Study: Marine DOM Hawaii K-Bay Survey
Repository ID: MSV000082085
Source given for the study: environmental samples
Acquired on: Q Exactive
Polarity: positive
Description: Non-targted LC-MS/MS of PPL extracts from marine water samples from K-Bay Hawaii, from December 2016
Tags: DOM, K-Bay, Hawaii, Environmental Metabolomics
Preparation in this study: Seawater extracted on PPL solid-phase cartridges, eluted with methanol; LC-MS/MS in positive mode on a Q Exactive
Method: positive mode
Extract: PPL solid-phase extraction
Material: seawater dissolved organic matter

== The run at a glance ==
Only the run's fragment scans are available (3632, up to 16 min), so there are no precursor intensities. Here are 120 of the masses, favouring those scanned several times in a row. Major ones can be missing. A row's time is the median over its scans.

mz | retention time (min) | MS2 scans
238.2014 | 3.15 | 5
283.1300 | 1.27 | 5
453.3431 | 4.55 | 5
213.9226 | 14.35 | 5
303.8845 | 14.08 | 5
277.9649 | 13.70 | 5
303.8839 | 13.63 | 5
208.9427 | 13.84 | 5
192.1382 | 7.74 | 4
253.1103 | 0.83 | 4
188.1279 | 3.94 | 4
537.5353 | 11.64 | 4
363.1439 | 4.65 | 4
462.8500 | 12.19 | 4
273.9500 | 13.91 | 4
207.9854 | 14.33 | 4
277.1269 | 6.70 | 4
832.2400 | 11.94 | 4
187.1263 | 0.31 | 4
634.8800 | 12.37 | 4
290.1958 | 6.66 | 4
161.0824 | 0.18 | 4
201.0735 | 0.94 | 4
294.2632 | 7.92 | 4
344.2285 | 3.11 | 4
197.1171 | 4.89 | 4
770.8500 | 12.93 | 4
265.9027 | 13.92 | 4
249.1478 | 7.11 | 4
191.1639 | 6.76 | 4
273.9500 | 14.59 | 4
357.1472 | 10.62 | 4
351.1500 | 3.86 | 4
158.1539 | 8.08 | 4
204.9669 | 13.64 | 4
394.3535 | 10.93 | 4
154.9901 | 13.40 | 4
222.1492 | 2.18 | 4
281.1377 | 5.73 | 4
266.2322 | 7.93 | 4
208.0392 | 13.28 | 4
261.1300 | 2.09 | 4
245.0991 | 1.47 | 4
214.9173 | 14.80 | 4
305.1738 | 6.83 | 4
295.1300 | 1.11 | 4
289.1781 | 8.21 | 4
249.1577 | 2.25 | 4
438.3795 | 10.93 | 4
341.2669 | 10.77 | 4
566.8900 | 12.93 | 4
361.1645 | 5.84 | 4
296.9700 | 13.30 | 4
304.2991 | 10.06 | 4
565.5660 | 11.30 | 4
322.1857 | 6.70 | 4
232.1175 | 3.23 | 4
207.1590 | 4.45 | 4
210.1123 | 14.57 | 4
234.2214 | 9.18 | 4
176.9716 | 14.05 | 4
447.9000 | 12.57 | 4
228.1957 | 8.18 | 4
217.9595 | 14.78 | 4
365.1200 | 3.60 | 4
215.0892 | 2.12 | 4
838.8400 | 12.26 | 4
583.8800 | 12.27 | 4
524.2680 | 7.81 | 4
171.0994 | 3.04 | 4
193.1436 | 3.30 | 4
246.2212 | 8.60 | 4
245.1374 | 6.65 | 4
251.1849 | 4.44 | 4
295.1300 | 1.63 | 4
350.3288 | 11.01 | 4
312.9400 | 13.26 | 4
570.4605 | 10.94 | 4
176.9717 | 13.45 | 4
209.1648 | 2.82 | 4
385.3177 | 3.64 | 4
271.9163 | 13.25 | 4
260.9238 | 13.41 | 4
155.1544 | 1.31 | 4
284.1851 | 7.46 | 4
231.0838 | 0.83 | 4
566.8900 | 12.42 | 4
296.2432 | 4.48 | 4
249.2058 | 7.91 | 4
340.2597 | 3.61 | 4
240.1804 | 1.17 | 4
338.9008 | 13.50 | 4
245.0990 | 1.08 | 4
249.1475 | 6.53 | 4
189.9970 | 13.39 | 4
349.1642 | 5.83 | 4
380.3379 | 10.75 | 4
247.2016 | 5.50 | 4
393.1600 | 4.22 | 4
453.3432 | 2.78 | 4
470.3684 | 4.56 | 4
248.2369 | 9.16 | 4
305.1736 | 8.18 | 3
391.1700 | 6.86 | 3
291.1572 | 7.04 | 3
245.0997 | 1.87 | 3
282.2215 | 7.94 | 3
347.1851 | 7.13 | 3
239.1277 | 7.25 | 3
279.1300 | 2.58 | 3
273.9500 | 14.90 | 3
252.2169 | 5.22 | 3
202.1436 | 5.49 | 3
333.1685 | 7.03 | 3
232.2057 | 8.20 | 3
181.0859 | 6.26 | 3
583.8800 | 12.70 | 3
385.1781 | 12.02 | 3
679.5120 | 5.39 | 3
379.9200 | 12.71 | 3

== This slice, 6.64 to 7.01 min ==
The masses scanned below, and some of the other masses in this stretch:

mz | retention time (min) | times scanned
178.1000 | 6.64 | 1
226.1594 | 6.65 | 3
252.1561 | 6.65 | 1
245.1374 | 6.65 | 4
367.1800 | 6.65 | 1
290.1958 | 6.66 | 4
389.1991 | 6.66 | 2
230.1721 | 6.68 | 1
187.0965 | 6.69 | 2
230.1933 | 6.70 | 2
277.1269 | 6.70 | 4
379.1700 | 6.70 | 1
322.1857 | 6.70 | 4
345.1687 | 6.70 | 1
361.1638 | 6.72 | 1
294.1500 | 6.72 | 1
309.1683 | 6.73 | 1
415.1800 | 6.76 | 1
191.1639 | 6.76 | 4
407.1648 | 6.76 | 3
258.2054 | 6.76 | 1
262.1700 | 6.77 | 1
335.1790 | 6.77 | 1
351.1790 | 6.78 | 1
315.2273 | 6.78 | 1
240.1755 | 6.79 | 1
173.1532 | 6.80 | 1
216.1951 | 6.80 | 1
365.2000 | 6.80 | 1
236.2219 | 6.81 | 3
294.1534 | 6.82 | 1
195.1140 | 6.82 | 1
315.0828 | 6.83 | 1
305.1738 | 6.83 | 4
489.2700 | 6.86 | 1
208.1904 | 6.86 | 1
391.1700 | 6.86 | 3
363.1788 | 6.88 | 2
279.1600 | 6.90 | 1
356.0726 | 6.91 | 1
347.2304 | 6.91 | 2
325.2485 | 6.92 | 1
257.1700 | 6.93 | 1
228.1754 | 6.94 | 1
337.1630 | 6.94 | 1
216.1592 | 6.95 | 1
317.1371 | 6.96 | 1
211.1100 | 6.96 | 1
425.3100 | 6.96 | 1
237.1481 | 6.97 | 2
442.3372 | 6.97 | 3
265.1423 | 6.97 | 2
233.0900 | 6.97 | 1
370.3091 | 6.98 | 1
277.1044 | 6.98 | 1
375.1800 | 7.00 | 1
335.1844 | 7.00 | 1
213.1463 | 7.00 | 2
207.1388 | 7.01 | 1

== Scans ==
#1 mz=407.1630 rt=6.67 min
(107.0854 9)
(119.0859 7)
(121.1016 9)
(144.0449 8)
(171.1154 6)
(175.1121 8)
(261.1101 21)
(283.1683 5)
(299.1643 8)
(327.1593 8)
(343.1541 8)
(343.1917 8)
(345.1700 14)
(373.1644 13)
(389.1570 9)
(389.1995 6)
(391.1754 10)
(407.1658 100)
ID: Small ions: 121.1016 C9H13+, 119.0859 C9H11+, 107.0854 C8H11+. No formula scored well. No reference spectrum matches.

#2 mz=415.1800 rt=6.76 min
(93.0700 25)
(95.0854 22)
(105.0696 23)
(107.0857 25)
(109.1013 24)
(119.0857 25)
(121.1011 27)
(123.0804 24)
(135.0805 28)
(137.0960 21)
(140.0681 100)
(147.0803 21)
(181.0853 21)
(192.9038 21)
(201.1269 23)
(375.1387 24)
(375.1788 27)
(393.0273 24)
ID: Small ions: 121.1011 C9H13+, 119.0857 C9H11+, 109.1013 C8H13+, 107.0857 C8H11+, 105.0696 C8H9+, 95.0854 C7H11+, 93.0700 C7H9+. No formula scored well. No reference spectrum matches.

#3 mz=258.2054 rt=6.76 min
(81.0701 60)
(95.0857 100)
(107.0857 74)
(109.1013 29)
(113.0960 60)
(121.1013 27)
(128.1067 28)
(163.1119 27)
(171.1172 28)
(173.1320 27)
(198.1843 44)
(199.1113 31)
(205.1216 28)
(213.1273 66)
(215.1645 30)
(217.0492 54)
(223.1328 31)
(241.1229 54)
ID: Ion formula probably C14H28NO3+.
Annotated peaks:
m/z 215.1645 C12H23O3+
m/z 198.1843 C12H24NO+
m/z 173.1320 C13H17+
m/z 163.1119 C11H15O+
m/z 128.1067 C7H14NO+
m/z 121.1013 C9H13+
m/z 113.0960 C7H13O+
m/z 109.1013 C8H13+
m/z 107.0857 C8H11+
m/z 95.0857 C7H11+
m/z 81.0701 C6H9+

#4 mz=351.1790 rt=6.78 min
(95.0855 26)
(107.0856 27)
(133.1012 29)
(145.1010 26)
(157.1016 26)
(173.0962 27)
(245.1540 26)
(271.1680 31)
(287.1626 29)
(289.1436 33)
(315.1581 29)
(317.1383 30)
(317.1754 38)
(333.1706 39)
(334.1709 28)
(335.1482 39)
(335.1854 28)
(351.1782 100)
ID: Likely formula C19H26O6 ([M+H]+, ion C19H27O6+).
Annotated peaks:
m/z 351.1782 C19H27O6+ precursor
m/z 335.1482 C18H23O6+
m/z 333.1706 C19H25O5+
m/z 317.1383 C18H21O5+
m/z 315.1581 C19H23O4+
m/z 289.1436 C17H21O4+
m/z 287.1626 C18H23O3+
m/z 271.1680 C18H23O2+
m/z 245.1540 C16H21O2+
m/z 173.0962 C12H13O+
m/z 157.1016 C12H13+
m/z 145.1010 C11H13+
m/z 133.1012 C10H13+
m/z 107.0856 C8H11+
m/z 95.0855 C7H11+

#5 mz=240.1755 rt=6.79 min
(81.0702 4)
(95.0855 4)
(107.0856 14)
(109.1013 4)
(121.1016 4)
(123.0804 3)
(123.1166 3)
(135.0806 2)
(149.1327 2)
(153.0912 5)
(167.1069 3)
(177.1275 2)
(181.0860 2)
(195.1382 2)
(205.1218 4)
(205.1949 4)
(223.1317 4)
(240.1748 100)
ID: Small ions: 121.1016 C9H13+, 109.1013 C8H13+, 107.0856 C8H11+, 95.0855 C7H11+, 81.0702 C6H9+. No formula scored well. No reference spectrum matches.

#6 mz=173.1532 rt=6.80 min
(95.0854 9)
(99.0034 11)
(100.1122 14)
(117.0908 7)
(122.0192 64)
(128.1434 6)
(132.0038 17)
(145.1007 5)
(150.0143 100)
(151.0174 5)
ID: Likely formula C10H20O2 ([M+H]+, ion C10H21O2+). Much of the strong signal is not assigned to this ion.

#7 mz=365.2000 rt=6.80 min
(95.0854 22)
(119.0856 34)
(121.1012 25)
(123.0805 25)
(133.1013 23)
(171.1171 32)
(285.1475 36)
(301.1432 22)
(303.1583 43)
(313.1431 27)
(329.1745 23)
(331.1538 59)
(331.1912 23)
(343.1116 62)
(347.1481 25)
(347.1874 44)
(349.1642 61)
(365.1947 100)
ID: Likely calcium adduct ion: CaC16H36NO3Cl+.

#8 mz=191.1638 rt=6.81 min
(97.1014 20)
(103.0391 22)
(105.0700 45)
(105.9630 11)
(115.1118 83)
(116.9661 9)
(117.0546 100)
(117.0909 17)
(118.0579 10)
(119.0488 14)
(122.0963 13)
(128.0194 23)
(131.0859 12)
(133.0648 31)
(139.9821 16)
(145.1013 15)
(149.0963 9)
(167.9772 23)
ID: Ion formula probably C10H23O3+. Much of the strong signal is not assigned to this ion.

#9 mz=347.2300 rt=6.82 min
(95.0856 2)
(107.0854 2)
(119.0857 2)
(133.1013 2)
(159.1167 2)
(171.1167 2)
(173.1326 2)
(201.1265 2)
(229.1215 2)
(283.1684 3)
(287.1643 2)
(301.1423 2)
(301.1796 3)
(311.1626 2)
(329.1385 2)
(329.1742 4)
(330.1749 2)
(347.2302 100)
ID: Small ions: 133.1013 C10H13+, 119.0857 C9H11+, 107.0854 C8H11+, 95.0856 C7H11+. No formula scored well. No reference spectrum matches.

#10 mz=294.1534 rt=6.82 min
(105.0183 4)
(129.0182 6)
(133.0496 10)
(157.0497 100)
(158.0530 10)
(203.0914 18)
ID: Putatively Triethyl citrate (C12H20O7, [M+NH4]+): CCOC(=O)CC(O)(CC(=O)OCC)C(=O)OCC Stereochemistry is not determined.
Annotated peaks:
m/z 203.0914 C9H15O5+
m/z 157.0497 C7H9O4+
m/z 133.0496 C5H9O4+
m/z 129.0182 C5H5O4+
m/z 105.0183 C3H5O4+

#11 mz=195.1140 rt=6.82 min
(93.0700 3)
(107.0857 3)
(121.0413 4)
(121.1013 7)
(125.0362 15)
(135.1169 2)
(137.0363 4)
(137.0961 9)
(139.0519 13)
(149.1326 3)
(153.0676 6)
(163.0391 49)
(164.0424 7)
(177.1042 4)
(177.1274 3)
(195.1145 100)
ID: The ion is C8H20O3P+.

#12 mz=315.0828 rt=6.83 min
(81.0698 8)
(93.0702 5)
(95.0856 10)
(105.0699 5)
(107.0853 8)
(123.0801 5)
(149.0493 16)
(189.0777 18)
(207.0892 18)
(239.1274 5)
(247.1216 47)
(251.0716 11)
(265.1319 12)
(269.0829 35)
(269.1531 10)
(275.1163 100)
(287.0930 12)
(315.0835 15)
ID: Elutes with scan 10, and the two masses fit one molecule, C12H20O7, as [M+NH4]+ there and [M+K]+ here. That would make the ion C12H20KO7+.

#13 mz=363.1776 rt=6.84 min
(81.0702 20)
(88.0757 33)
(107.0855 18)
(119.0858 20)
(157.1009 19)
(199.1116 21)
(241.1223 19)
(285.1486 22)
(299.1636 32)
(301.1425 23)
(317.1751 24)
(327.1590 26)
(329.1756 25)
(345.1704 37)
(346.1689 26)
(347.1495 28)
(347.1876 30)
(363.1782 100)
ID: Likely formula C20H26O6 ([M+H]+, ion C20H27O6+).
Annotated peaks:
m/z 363.1782 C20H27O6+ precursor
m/z 347.1495 C19H23O6+
m/z 345.1704 C20H25O5+
m/z 327.1590 C20H23O4+
m/z 317.1751 C19H25O4+
m/z 301.1425 C18H21O4+
m/z 299.1636 C19H23O3+
m/z 285.1486 C18H21O3+
m/z 241.1223 C16H17O2+
m/z 199.1116 C14H15O+
m/z 157.1009 C12H13+
m/z 119.0858 C9H11+
m/z 107.0855 C8H11+
m/z 81.0702 C6H9+

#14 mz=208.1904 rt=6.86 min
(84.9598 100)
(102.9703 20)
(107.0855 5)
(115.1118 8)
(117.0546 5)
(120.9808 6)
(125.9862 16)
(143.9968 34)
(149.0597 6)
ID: Ion formula probably C10H26NO3+. This spectrum alone may not be enough to confirm it. Much of the strong signal is not assigned to this ion.

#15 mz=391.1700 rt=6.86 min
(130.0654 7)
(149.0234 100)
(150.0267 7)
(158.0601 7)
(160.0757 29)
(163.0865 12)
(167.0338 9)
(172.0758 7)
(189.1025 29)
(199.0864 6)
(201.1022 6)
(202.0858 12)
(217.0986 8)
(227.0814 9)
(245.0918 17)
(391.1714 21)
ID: Small ions: 130.0654 C9H8N+. Ranked ion formulas (unconfirmed): C16H27N2O9+, score 0.34. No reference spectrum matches.

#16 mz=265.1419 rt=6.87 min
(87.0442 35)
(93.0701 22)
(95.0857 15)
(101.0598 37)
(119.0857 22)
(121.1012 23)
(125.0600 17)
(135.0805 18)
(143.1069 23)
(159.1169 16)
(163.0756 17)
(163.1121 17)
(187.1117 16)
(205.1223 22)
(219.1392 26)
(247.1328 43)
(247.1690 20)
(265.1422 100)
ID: Ion formula probably C15H21O4+. This scan alone may not settle the call.
Annotated peaks:
m/z 265.1422 C15H21O4+ precursor
m/z 247.1328 C15H19O3+
m/z 219.1392 C14H19O2+
m/z 205.1223 C13H17O2+
m/z 187.1117 C13H15O+
m/z 163.1121 C11H15O+
m/z 163.0756 C10H11O2+
m/z 159.1169 C12H15+
m/z 143.1069 C8H15O2+
m/z 135.0805 C9H11O+
m/z 125.0600 C7H9O2+
m/z 121.1012 C9H13+
m/z 119.0857 C9H11+
m/z 101.0598 C5H9O2+
m/z 95.0857 C7H11+
m/z 93.0701 C7H9+
m/z 87.0442 C4H7O2+

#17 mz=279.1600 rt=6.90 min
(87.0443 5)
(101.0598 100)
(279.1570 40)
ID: Likely formula C16H22O4 ([M+H]+, ion C16H23O4+).
Annotated peaks:
m/z 279.1570 C16H23O4+ precursor
m/z 101.0598 C5H9O2+
m/z 87.0443 C4H7O2+

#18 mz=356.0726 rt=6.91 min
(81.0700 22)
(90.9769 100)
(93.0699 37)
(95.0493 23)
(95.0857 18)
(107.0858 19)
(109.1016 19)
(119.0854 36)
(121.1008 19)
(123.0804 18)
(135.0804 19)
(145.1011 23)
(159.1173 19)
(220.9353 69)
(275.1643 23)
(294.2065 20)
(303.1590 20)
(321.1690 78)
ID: Small ions: 145.1011 C11H13+, 121.1008 C9H13+, 119.0854 C9H11+, 109.1016 C8H13+, 107.0858 C8H11+, 95.0857 C7H11+, 93.0699 C7H9+, 81.0700 C6H9+. No formula scored well. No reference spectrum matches.

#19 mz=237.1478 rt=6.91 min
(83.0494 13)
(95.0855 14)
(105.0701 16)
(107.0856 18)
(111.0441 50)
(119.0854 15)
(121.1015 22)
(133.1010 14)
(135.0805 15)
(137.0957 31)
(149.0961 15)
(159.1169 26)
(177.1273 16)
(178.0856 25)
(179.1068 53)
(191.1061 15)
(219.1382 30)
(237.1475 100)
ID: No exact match. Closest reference: Dihydroartemisinin, CC1CCC2C(C)C(O)OC3OC4(C)CCC1C32OO4 ([M+H-2H2O]+ 249.1485), shifted by -12.0000 (-C). Ion formula C14H21O3+. The formula is firmer than the structure.
Annotated peaks:
m/z 237.1475 C14H21O3+ precursor
m/z 219.1382 C14H19O2+
m/z 191.1061 C12H15O2+
m/z 179.1068 C11H15O2+
m/z 177.1273 C12H17O+
m/z 159.1169 C12H15+
m/z 149.0961 C10H13O+
m/z 137.0957 C9H13O+
m/z 135.0805 C9H11O+
m/z 133.1010 C10H13+
m/z 121.1015 C9H13+
m/z 119.0854 C9H11+
m/z 107.0856 C8H11+
m/z 105.0701 C8H9+
m/z 95.0855 C7H11+
m/z 83.0494 C5H7O+

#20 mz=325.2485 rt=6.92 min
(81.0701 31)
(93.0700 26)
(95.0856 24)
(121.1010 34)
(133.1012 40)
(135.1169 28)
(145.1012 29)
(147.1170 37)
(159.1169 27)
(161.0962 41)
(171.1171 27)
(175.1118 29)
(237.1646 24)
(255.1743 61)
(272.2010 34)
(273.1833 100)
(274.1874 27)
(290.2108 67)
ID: Ion formula probably C18H33N2O3+. This spectrum alone may not be enough to confirm it.
Annotated peaks:
m/z 290.2108 C18H28NO2+
m/z 272.2010 C18H26NO+
m/z 175.1118 C12H15O+
m/z 171.1171 C13H15+
m/z 161.0962 C11H13O+
m/z 159.1169 C12H15+
m/z 147.1170 C11H15+
m/z 145.1012 C11H13+
m/z 135.1169 C10H15+
m/z 133.1012 C10H13+
m/z 121.1010 C9H13+
m/z 95.0856 C7H11+
m/z 93.0700 C7H9+
m/z 81.0701 C6H9+

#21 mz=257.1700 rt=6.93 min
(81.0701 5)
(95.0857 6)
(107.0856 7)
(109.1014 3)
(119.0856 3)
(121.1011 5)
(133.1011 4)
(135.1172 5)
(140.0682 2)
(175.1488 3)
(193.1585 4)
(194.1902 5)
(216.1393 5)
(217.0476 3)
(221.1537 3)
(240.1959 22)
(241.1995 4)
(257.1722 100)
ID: Small ions: 135.1172 C10H15+, 121.1011 C9H13+, 109.1014 C8H13+, 107.0856 C8H11+, 95.0857 C7H11+, 81.0701 C6H9+. No formula scored well. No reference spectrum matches.

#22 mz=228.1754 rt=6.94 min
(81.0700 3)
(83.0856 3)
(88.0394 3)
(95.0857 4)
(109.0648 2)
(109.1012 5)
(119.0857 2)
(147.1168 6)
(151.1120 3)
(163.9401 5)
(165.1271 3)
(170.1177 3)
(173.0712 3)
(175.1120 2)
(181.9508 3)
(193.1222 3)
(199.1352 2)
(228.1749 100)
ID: Ion formula probably C16H22N+.

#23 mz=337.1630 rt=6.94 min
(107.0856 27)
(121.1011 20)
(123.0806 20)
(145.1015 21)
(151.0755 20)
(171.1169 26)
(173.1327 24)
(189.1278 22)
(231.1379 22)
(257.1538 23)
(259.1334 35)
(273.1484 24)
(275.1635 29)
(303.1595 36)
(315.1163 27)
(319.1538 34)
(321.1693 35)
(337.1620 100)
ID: Ion formula probably C16H26NaO6+.
Annotated peaks:
m/z 337.1620 C16H26NaO6+ precursor
m/z 319.1538 C16H24NaO5+
m/z 275.1635 C15H24NaO3+
m/z 259.1334 C16H19O3+
m/z 231.1379 C15H19O2+
m/z 189.1278 C13H17O+
m/z 173.1327 C13H17+
m/z 171.1169 C13H15+
m/z 151.0755 C9H11O2+
m/z 145.1015 C11H13+
m/z 123.0806 C8H11O+
m/z 121.1011 C9H13+
m/z 107.0856 C8H11+

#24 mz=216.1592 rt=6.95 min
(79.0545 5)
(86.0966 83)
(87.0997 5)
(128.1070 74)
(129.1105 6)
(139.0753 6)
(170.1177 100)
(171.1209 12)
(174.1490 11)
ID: [M+H]+ of C11H21NO3: Ethyl 3-(N-butylacetamido)propionate, CCCCN(CCC(=O)OCC)C(C)=O. Likely class: Carboxylic acids and derivatives.
Annotated peaks:
m/z 174.1490 C9H20NO2+
m/z 170.1177 C9H16NO2+
m/z 139.0753 C8H11O2+
m/z 128.1070 C7H14NO+ from *CN(CCCC)C(C)=O
m/z 86.0966 C5H12N+
m/z 79.0545 C6H7+
Candidates for C11H21NO3 [M+H]+, with the chance of each:
Ethyl 3-(N-butylacetamido)propionate, CCCCN(CCC(=O)OCC)C(C)=O: 95%
other: 5%

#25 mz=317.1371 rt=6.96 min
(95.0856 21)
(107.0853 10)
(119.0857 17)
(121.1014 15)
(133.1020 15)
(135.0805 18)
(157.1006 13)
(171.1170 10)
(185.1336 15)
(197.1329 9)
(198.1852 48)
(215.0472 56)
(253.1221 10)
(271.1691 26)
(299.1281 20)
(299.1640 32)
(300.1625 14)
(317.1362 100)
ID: Mass differences fit H2O to 299.1281, CH2O2 + H2O to 253.1221. Small ions: 171.1170 C13H15+, 157.1006 C12H13+, 133.1020 C10H13+, 121.1014 C9H13+, 119.0857 C9H11+, 107.0853 C8H11+, 95.0856 C7H11+. No formula scored well. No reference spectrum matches.

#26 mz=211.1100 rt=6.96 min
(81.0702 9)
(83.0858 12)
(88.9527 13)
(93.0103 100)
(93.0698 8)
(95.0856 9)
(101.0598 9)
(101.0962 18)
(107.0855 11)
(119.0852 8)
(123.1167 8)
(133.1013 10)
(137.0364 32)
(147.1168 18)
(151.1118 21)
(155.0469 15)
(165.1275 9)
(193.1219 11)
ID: Mass differences fit C4H8 to 155.0469. Small ions: 147.1168 C11H15+, 133.1013 C10H13+, 123.1167 C9H15+, 119.0852 C9H11+, 107.0855 C8H11+, 95.0856 C7H11+, 93.0698 C7H9+, 83.0858 C6H11+, 81.0702 C6H9+. No formula scored well. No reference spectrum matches.

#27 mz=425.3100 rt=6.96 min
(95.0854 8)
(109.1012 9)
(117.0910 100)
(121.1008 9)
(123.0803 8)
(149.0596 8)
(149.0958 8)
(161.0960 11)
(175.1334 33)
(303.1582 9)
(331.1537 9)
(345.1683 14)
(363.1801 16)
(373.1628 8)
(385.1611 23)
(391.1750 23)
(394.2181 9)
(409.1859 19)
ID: [M+H]+ of C21H44O8; best candidate, uncertain: PPG (7), CC(O)COC(C)COC(C)COC(C)COC(C)COC(C)COC(C)CO. Likely class: Organooxygen compounds.
Annotated peaks:
m/z 175.1334 C9H19O3+
m/z 161.0960 C11H13O+
m/z 149.0958 C10H13O+
m/z 149.0596 C9H9O2+
m/z 123.0803 C8H11O+
m/z 121.1008 C9H13+
m/z 117.0910 C6H13O2+
m/z 109.1012 C8H13+
m/z 95.0854 C7H11+
Candidates for C21H44O8 [M+H]+, with the chance of each:
PPG (7), CC(O)COC(C)COC(C)COC(C)COC(C)COC(C)COC(C)CO: 60%
CC(O)COCC(C)OCC(C)OCC(C)OCC(C)OCC(C)OCC(C)O: 12%
other: 28%

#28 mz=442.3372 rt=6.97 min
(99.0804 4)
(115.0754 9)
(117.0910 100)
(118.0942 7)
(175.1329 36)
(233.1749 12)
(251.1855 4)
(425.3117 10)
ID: Comes out with scan 27, and the two masses fit one molecule, C21H44O8, as [M+H]+ there and [M+NH4]+ here. Likely PPG (7), CC(O)COC(C)COC(C)COC(C)COC(C)COC(C)COC(C)CO (C21H44O8, [M+NH4]+). Likely class: Organooxygen compounds.
Annotated peaks:
m/z 425.3117 C21H45O8+
m/z 251.1855 C12H27O5+
m/z 233.1749 C12H25O4+
m/z 175.1329 C9H19O3+
m/z 117.0910 C6H13O2+
m/z 115.0754 C6H11O2+
m/z 99.0804 C6H11O+
Candidates for C21H44O8 [M+NH4]+, with the chance of each:
PPG (7), CC(O)COC(C)COC(C)COC(C)COC(C)COC(C)COC(C)CO: 75%
CC(O)COCC(C)OCC(C)OCC(C)OCC(C)OCC(C)OCC(C)O: 4%
other: 21%

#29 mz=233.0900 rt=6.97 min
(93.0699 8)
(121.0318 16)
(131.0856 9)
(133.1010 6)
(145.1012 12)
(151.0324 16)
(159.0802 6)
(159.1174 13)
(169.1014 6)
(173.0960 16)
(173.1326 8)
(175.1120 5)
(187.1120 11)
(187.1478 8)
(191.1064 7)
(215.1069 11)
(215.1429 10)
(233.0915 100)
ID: Small ions: 133.1010 C10H13+, 93.0699 C7H9+. No formula scored well. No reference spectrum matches.

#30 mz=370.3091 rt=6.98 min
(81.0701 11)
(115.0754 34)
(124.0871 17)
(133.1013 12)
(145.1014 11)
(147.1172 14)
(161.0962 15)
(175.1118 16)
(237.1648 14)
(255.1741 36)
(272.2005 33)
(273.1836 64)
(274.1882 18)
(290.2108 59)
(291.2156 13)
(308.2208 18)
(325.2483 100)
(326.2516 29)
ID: Small ions: 147.1172 C11H15+, 145.1014 C11H13+, 133.1013 C10H13+, 81.0701 C6H9+. No formula scored well. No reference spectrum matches.

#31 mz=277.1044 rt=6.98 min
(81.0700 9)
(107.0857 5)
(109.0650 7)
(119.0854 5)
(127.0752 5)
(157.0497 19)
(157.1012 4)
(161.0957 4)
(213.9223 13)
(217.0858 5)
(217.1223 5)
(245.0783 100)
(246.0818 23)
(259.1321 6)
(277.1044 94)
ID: Likely formula C13H18O5 ([M+Na]+, ion C13H18NaO5+).
Annotated peaks:
m/z 277.1044 C13H18NaO5+ precursor
m/z 245.0783 C12H14NaO4+
m/z 217.0858 C13H13O3+
m/z 161.0957 C11H13O+
m/z 157.1012 C12H13+
m/z 157.0497 C7H9O4+
m/z 127.0752 C7H11O2+
m/z 119.0854 C9H11+
m/z 109.0650 C7H9O+
m/z 107.0857 C8H11+
m/z 81.0700 C6H9+

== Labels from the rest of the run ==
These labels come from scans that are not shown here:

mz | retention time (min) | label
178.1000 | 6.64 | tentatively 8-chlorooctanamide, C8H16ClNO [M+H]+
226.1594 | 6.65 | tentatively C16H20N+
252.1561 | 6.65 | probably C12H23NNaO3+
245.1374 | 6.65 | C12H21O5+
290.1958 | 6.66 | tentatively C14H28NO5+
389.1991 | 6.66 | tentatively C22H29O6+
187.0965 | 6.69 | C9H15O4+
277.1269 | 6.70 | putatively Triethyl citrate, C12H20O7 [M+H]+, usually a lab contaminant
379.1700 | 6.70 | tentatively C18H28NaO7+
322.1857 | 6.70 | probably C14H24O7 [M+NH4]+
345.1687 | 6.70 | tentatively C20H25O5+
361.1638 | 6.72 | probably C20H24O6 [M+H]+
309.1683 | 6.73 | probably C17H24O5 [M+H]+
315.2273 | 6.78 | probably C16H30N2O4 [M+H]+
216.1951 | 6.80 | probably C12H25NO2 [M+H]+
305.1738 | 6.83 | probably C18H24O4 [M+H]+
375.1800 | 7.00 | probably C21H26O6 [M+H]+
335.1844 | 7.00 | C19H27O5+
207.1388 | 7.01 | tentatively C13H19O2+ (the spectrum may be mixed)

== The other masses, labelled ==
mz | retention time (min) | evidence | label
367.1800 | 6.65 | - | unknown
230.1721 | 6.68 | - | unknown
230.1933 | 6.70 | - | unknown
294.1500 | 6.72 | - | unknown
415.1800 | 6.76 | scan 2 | unknown
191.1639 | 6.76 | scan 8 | tentatively C10H23O3+ (the spectrum may be mixed)
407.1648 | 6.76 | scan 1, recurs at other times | unknown (perhaps background, or a peak's tail)
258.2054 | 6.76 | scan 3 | tentatively C14H28NO3+
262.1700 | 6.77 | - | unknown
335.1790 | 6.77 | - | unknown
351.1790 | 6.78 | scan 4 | probably C19H26O6 [M+H]+
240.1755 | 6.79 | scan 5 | unknown
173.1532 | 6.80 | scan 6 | probably C10H20O2 [M+H]+ (the spectrum may be mixed)
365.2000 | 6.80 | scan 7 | probably a calcium adduct ion
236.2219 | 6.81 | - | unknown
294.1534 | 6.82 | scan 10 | putatively Triethyl citrate, C12H20O7 [M+NH4]+, usually a lab contaminant
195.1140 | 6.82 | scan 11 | probably C8H20O3P+
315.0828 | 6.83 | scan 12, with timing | probably [M+K]+ of the molecule that gives 294.1534 (putatively Triethyl citrate), usually a lab contaminant
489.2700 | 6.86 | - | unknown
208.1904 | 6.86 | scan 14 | tentatively C10H26NO3+ (the spectrum may be mixed)
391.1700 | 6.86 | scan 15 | unknown
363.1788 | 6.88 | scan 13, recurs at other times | probably C20H26O6 [M+H]+ (perhaps background, or a peak's tail)
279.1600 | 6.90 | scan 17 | probably C16H22O4 [M+H]+
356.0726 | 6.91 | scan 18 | unknown
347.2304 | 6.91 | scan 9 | unknown
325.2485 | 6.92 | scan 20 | tentatively C18H33N2O3+
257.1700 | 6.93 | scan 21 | unknown
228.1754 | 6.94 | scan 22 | tentatively C16H22N+
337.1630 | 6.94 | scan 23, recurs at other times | tentatively C16H26NaO6+ (perhaps background, or a peak's tail)
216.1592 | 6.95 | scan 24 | Ethyl 3-(N-butylacetamido)propionate, C11H21NO3 [M+H]+
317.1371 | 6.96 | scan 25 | unknown
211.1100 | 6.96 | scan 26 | unknown
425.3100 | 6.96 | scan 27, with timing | probably [M+H]+ of the molecule that gives 442.3372 (likely PPG (7)), usually a lab contaminant
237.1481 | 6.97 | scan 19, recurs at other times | C14H21O3+ (perhaps background, or a peak's tail)
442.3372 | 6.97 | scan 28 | likely PPG (7), C21H44O8 [M+NH4]+, usually a lab contaminant
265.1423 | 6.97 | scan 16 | tentatively C15H21O4+
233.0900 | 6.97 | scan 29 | unknown
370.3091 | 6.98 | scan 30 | unknown
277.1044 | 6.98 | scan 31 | probably C13H18O5 [M+Na]+
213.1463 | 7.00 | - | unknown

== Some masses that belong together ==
- At 6.82 min, 2 masses probably come from one molecule, putatively Triethyl citrate (C12H20O7), usually a lab contaminant: 294.1534 [M+NH4]+ and 315.0828 [M+K]+.
- At 6.97 min, 2 masses probably come from one molecule, likely PPG (7) (C21H44O8), usually a lab contaminant: 442.3372 [M+NH4]+ and 425.3100 [M+H]+.